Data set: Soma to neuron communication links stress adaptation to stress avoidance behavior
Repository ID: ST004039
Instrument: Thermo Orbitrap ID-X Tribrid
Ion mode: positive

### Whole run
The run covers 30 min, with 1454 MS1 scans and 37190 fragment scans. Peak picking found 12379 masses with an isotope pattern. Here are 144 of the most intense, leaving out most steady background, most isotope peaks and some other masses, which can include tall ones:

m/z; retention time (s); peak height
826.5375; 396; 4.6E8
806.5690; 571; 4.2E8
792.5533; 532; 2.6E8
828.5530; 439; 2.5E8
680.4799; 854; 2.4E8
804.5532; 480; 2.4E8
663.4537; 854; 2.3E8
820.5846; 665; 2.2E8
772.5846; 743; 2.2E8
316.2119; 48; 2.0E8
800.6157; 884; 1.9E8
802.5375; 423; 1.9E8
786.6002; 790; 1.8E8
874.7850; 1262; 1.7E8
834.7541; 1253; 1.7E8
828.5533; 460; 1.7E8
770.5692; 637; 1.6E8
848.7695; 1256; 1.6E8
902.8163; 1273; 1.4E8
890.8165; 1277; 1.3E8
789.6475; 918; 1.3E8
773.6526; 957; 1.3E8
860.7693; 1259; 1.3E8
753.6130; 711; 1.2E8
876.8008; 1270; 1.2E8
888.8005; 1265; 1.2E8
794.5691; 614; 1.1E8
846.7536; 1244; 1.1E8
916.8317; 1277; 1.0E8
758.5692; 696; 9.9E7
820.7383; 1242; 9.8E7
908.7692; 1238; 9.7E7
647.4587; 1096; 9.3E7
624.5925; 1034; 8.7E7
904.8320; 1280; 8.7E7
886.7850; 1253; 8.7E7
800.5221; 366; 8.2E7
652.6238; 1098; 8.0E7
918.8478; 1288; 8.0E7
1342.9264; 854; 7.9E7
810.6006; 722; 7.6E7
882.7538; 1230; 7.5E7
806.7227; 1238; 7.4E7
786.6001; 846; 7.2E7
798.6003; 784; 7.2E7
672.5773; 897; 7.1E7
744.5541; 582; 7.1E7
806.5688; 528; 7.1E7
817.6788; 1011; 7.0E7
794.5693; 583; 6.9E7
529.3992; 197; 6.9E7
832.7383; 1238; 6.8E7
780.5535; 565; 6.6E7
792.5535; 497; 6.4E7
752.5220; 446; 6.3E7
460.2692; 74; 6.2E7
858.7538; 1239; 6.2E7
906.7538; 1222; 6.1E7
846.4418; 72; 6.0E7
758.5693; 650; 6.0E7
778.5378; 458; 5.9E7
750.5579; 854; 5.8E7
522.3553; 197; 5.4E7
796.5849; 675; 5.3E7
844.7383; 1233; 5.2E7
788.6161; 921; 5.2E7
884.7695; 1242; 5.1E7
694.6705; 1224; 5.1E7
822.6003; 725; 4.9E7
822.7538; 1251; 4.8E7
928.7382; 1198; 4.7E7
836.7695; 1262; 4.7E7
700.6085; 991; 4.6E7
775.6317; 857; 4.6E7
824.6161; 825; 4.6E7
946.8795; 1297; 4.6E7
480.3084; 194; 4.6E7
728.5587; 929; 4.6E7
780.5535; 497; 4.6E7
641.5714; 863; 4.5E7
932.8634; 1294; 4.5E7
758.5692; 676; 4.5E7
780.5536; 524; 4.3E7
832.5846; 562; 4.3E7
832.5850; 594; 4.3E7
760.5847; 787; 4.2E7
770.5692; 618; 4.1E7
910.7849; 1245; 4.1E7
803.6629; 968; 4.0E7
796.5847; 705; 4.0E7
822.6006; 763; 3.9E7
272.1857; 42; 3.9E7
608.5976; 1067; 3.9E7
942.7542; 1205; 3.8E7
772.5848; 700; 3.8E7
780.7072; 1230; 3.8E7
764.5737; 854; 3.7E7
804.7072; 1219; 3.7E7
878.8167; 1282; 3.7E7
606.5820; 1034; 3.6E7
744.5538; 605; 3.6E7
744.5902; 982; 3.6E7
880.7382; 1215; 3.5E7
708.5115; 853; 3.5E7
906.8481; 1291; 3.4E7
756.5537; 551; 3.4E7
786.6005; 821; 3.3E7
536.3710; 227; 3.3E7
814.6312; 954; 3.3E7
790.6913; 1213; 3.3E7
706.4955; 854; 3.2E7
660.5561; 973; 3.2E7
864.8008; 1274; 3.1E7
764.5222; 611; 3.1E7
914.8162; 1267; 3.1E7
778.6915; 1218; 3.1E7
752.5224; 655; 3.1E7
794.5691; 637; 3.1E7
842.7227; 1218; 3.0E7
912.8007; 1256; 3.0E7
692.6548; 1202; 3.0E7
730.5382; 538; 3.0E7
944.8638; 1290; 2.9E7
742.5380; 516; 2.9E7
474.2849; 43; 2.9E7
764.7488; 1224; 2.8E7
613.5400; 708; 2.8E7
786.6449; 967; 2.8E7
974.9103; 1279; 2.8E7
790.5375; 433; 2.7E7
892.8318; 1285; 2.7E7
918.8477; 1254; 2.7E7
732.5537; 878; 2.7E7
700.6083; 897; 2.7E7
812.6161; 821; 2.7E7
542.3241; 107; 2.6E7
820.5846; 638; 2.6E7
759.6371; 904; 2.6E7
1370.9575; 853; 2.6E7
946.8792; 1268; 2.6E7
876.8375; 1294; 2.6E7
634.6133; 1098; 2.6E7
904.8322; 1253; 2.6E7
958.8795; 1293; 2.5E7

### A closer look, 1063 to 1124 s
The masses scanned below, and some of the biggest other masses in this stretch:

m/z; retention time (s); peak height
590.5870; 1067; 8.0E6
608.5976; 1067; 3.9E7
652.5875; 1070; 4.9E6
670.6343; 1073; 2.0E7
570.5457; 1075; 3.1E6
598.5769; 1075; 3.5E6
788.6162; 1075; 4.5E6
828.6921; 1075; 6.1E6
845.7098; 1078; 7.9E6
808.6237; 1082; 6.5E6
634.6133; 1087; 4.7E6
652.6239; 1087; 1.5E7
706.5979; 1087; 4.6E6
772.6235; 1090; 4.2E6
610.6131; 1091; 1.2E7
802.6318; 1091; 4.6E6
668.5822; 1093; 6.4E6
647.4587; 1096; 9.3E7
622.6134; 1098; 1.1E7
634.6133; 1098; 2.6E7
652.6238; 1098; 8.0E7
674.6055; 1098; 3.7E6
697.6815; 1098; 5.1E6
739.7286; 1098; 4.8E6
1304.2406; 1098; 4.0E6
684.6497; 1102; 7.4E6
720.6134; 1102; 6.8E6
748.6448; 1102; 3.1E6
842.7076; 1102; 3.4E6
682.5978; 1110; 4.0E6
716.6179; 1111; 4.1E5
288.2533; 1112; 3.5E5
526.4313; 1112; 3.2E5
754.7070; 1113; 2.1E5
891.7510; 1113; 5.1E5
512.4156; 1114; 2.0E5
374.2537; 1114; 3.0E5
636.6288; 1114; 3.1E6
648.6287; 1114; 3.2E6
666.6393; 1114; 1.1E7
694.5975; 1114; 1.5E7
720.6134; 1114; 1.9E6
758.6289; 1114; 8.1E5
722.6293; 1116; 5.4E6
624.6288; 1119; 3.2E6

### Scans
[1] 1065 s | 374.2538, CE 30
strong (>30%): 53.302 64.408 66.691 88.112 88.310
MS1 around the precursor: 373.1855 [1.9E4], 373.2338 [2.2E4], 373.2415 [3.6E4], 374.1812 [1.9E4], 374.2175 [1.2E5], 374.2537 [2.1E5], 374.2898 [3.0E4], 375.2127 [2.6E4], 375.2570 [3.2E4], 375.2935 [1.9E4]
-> Best ion formula, uncertain: C19H36NO6+. A better scan would help confirm this. Some main peaks are unassigned, so the spectrum may be mixed.

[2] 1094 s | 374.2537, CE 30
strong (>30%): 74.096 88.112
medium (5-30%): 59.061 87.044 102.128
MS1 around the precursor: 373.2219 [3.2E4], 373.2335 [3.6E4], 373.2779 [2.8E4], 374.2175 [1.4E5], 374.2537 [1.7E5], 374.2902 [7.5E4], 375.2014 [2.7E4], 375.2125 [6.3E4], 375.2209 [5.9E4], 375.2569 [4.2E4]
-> Best ion formula, uncertain: C19H36NO6+. (p = 0.57) The spectrum may be mixed.
Annotated peaks: 74.096: C4H12N+ | 87.044: C4H7O2+ | 88.112: C5H14N+ | 102.128: C6H16N+

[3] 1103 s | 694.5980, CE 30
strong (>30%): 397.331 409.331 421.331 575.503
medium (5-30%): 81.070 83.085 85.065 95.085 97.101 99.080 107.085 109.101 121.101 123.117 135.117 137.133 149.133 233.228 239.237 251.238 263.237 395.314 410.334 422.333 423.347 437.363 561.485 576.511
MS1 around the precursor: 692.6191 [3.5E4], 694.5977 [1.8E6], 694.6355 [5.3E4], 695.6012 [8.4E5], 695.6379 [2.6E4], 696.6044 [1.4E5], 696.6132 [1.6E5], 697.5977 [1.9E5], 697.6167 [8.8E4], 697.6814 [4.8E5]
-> triacylglycerol; TG 39:2; C42H76O6; [M+NH4]+.
Annotated peaks: 81.070: C6H9+ | 83.085: C6H11+ | 85.065: C5H9O+ | 95.085: C7H11+ | 97.101: C7H13+ | 99.080: C6H11O+ | 107.085: C8H11+ | 109.101: C8H13+ | 121.101: C9H13+ | 123.117: C9H15+ | 135.117: C10H15+ | 137.133: C10H17+ | 149.133: C11H17+ | 239.237: C16H31O+ | 263.237: C18H31O+ | 395.314: C24H43O4+ | 397.331: C24H45O4+ | 409.331: C25H45O4+ | 421.331: C26H45O4+ | 423.347: C26H47O4+ | 437.363: C27H49O4+ | 561.485: C36H65O4+ | 575.503: C37H67O4+ | 576.511: C40H66NO+

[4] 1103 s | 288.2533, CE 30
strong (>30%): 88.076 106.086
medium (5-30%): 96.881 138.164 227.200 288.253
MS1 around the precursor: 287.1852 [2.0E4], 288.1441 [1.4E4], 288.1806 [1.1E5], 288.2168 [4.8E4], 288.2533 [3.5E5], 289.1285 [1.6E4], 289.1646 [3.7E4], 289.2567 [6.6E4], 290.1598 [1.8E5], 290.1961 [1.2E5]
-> [M+H]+ of C16H33NO3: Lauryl diethanolamide, CCCCCCCCCCCC(=O)N(CCO)CCO, or an isomer much like it. (p = 0.99). Likely class: Fatty Acyls.
Annotated peaks: 88.076: C4H10NO+ | 106.086: C4H12NO2+ | 227.200: C14H27O2+ loss of C2H7NO | 288.253: precursor
Chance of each structure for C16H33NO3 [M+H]+: Lauryl diethanolamide, CCCCCCCCCCCC(=O)N(CCO)CCO (16%) | not listed (84%)

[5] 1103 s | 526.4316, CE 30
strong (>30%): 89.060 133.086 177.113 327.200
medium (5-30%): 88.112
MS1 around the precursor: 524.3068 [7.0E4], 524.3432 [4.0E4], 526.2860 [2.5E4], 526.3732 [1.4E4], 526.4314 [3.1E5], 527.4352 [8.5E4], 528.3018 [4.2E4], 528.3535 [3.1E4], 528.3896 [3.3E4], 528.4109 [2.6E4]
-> The ion is C27H60NO8+. (p = 0.94). Likely class: Organooxygen compounds.
Annotated peaks: 327.200: C14H31O8+

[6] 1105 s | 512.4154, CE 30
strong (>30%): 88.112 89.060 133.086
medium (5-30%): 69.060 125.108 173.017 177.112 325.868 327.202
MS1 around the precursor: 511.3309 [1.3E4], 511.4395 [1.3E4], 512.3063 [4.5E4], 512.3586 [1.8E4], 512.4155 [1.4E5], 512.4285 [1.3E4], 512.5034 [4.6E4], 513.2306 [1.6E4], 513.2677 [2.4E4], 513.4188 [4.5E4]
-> The ion is C26H58NO8+. (p = 0.99).
Annotated peaks: 89.060: C4H9O2+ | 133.086: C6H13O3+ | 177.112: C8H17O4+

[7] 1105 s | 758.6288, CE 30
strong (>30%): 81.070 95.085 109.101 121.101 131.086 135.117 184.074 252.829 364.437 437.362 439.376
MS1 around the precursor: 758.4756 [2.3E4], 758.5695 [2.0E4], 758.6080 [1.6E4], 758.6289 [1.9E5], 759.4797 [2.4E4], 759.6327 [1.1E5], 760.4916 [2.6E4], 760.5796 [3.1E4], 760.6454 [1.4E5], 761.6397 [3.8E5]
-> Formula only (level 4): C47H80O6, [M+NH4]+.
Annotated peaks: 81.070: C6H9+ | 95.085: C7H11+ | 109.101: C8H13+ | 121.101: C9H13+ | 131.086: C10H11+ | 135.117: C10H15+ | 437.362: C27H49O4+ | 439.376: C27H51O4+

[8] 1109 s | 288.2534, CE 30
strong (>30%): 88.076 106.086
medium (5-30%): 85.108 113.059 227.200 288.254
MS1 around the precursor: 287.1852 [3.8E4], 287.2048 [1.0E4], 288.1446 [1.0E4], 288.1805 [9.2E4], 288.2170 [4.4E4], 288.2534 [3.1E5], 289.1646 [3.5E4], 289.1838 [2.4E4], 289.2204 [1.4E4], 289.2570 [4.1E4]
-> [M+H]+ of C16H33NO3: Lauryl diethanolamide, CCCCCCCCCCCC(=O)N(CCO)CCO, or an isomer much like it. (p = 0.99). Likely class: Fatty Acyls.
Annotated peaks: 88.076: C4H10NO+ | 106.086: C4H12NO2+ | 113.059: C6H9O2+ | 227.200: C14H27O2+ loss of C2H7NO | 288.254: precursor
Chance of each structure for C16H33NO3 [M+H]+: Lauryl diethanolamide, CCCCCCCCCCCC(=O)N(CCO)CCO (16%) | not listed (84%)

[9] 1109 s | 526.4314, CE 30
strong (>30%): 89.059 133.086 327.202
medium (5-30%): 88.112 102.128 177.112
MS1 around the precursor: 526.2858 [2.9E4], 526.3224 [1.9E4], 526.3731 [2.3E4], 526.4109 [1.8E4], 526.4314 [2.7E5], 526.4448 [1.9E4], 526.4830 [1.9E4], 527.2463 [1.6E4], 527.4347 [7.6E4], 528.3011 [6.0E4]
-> The ion is C27H60NO8+. (p = 0.99).
Annotated peaks: 327.202: C14H31O8+

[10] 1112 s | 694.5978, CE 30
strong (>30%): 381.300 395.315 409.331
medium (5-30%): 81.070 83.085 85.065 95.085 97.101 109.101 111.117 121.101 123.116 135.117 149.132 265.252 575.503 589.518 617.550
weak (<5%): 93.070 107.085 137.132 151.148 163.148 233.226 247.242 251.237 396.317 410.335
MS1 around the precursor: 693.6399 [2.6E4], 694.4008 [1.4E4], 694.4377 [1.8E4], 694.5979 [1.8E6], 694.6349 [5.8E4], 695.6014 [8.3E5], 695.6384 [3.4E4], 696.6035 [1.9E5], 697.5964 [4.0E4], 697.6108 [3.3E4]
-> Best ion formula, uncertain: C42H80NO6+.
Annotated peaks: 81.070: C6H9+ | 83.085: C6H11+ | 85.065: C5H9O+ | 95.085: C7H11+ | 97.101: C7H13+ | 109.101: C8H13+ | 111.117: C8H15+ | 121.101: C9H13+ | 123.116: C9H15+ | 135.117: C10H15+ | 149.132: C11H17+ | 233.226: C17H29+ | 251.237: C17H31O+ | 265.252: C18H33O+ | 381.300: C23H41O4+ | 395.315: C24H43O4+ | 409.331: C25H45O4+ | 575.503: C37H67O4+ | 589.518: C38H69O4+ | 617.550: C40H73O4+ loss of C2H7NO2

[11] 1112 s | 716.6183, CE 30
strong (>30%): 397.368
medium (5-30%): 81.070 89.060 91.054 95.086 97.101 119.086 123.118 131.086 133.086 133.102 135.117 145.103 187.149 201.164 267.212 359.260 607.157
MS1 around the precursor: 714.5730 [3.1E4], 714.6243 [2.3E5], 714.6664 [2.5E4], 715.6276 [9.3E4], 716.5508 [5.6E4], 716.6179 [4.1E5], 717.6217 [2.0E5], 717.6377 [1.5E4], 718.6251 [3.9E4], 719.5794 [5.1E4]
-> The ion is C45H82NO5+. (p = 0.93). Likely class: Glycerolipids.
Annotated peaks: 81.070: C6H9+ | 91.054: C7H7+ | 95.086: C7H11+ | 97.101: C7H13+ | 119.086: C9H11+ | 123.118: C9H15+ | 131.086: C10H11+ | 133.102: C10H13+ | 135.117: C10H15+ | 187.149: C14H19+ | 201.164: C15H21+ | 359.260: C26H33N+• | 397.368: C25H49O3+

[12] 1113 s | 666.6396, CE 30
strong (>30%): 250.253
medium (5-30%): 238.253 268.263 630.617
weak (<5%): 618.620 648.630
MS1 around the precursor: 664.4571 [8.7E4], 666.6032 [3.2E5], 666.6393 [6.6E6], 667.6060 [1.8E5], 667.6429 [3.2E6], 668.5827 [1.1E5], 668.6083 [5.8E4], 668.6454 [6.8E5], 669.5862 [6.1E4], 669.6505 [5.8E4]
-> The ion is C42H84NO4+. (p = 1.00). Likely class: Sphingolipids.
Annotated peaks: 238.253: C16H32N+ | 250.253: C17H32N+ | 268.263: C17H34NO+ | 630.617: C42H80NO2+ loss of 2 H2O | 648.630: C42H82NO3+ loss of H2O

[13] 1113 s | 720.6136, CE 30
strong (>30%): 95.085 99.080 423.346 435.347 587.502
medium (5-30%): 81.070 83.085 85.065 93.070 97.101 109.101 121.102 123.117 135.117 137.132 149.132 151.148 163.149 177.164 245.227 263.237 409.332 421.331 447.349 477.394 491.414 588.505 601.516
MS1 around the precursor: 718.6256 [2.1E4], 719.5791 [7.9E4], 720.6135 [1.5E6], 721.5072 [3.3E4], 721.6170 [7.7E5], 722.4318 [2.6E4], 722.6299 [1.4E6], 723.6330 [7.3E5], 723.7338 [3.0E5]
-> Level 3: TG 41:3 | C44H78O6 | [M+NH4]+. Only the total of carbons and double bonds is known.
Annotated peaks: 81.070: C6H9+ | 83.085: C6H11+ | 85.065: C5H9O+ | 93.070: C7H9+ | 95.085: C7H11+ | 97.101: C7H13+ | 99.080: C6H11O+ | 109.101: C8H13+ | 121.102: C9H13+ | 123.117: C9H15+ | 135.117: C10H15+ | 137.132: C10H17+ | 149.132: C11H17+ | 151.148: C11H19+ | 263.237: C18H31O+ | 421.331: C26H45O4+ | 423.346: C26H47O4+ | 435.347: C27H47O4+ | 477.394: C30H53O4+ | 587.502: C38H67O4+

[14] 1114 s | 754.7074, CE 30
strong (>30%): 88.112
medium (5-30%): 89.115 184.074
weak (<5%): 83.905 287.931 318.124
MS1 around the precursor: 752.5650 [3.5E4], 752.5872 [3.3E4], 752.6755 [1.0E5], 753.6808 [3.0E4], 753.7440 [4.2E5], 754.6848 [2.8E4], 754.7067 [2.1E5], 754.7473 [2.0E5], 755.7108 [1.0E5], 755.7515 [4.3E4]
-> Formula candidates: C50H92NO3+, score 0.54. By mass alone: 88.112 C5H14N+. The spectrum may be mixed.

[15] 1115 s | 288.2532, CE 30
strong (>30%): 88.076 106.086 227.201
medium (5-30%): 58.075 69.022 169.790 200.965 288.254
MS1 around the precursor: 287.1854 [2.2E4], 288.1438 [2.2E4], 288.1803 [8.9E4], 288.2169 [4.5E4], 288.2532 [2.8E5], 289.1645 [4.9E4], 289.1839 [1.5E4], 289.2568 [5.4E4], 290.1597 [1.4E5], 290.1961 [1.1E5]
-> [M+H]+ of C16H33NO3: Lauryl diethanolamide, CCCCCCCCCCCC(=O)N(CCO)CCO, or an isomer much like it. (p = 0.97).
Annotated peaks: 88.076: C4H10NO+ | 106.086: C4H12NO2+ | 227.201: C14H27O2+ loss of C2H7NO | 288.254: precursor
Chance of each structure for C16H33NO3 [M+H]+: Lauryl diethanolamide, CCCCCCCCCCCC(=O)N(CCO)CCO (16%) | not listed (84%)

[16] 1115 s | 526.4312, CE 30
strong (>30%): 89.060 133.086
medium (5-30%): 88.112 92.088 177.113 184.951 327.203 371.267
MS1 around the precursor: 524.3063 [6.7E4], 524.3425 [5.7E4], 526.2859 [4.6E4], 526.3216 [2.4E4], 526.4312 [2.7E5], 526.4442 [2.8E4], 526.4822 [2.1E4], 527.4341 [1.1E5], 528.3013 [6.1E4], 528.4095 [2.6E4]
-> Ion C27H60NO8+, likely [M+NH4]+ of C27H56O8; structure open. (p = 0.96). Likely class: Organooxygen compounds.
Chance of each structure for C27H56O8 [M+NH4]+: CCCCCCCCCCCCCOCCOCCOCCOCCOCCOCCOCCO (19%) | CCCCCCCCCCCC(C)OCCOCCOCCOCCOCCOCCOCCO (in silico) (10%) | not listed (71%)

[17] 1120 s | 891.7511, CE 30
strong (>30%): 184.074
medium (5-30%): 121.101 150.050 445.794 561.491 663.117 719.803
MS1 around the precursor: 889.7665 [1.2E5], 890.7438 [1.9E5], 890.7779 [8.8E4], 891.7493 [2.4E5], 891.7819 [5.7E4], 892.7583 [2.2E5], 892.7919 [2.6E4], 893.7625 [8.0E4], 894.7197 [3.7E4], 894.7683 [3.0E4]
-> Best ion formula, uncertain: C50H104N2O8P+. (p = 0.69).
Annotated peaks: 121.101: C9H13+ | 184.074: C5H15NO4P+

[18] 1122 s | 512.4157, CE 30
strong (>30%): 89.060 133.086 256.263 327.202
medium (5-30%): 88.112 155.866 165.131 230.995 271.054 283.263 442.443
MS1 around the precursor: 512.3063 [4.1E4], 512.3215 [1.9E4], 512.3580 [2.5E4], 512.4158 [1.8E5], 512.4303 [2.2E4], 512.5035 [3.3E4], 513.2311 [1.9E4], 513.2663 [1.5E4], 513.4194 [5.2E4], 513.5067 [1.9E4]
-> Best ion formula, uncertain: C26H58NO8+. (p = 0.89). Likely class: Organooxygen compounds.
Annotated peaks: 89.060: C4H9O2+ | 133.086: C6H13O3+ | 256.263: C16H34NO+

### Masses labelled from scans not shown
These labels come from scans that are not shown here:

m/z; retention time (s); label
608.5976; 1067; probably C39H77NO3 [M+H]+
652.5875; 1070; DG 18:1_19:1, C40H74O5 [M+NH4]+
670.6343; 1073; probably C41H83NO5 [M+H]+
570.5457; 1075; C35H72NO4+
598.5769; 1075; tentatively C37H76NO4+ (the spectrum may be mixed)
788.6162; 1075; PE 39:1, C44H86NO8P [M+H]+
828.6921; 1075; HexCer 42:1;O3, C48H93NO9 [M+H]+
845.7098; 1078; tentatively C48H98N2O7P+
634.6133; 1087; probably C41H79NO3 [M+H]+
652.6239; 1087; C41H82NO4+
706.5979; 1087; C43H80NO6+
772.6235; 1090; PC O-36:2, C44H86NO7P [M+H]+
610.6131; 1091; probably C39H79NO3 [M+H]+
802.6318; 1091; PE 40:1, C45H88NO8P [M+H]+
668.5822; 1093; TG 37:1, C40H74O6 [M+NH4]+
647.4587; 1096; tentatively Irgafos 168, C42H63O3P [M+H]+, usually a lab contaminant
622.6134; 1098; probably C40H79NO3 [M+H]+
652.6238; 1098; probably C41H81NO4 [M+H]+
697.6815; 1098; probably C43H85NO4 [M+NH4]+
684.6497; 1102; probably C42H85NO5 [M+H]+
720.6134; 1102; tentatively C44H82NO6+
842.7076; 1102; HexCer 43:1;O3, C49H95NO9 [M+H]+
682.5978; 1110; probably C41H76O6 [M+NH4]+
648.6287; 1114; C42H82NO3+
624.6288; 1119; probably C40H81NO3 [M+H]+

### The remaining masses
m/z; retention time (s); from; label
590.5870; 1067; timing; probably [M+H-H2O]+ of the molecule that gives 608.5976 (C39H77NO3)
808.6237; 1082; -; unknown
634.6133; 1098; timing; probably [M+H-H2O]+ of the molecule that gives 652.6238 (C41H81NO4)
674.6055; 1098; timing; probably [M+Na]+ of the molecule that gives 652.6238 (C41H81NO4)
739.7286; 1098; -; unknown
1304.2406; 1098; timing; probably [2M+H]+ of the molecule that gives 652.6238 (C41H81NO4)
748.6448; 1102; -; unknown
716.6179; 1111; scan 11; C45H82NO5+
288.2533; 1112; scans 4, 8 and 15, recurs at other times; Lauryl diethanolamide or an isomer, C16H33NO3 [M+H]+, usually a lab contaminant (perhaps background, or a peak's tail)
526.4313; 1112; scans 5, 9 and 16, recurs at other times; probably C27H56O8 [M+NH4]+ (perhaps background, or a peak's tail)
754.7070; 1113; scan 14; unknown
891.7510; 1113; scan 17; tentatively C50H104N2O8P+
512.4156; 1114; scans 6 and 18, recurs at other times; C26H58NO8+ (perhaps background, or a peak's tail)
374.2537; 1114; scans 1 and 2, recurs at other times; tentatively C19H36NO6+ (the spectrum may be mixed) (perhaps background, or a peak's tail)
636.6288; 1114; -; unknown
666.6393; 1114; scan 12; C42H84NO4+
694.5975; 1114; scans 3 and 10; TG 39:2, C42H76O6 [M+NH4]+
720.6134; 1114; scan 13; TG 41:3, C44H78O6 [M+NH4]+
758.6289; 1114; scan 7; probably C47H80O6 [M+NH4]+
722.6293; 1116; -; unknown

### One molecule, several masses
- At 1067 s, 2 masses probably come from one molecule, C39H77NO3: 608.5976 [M+H]+ and 590.5870 [M+H-H2O]+.
- At 1098 s, 4 masses probably come from one molecule, C41H81NO4: 652.6238 [M+H]+, 674.6055 [M+Na]+, 634.6133 [M+H-H2O]+ and 1304.2406 [2M+H]+.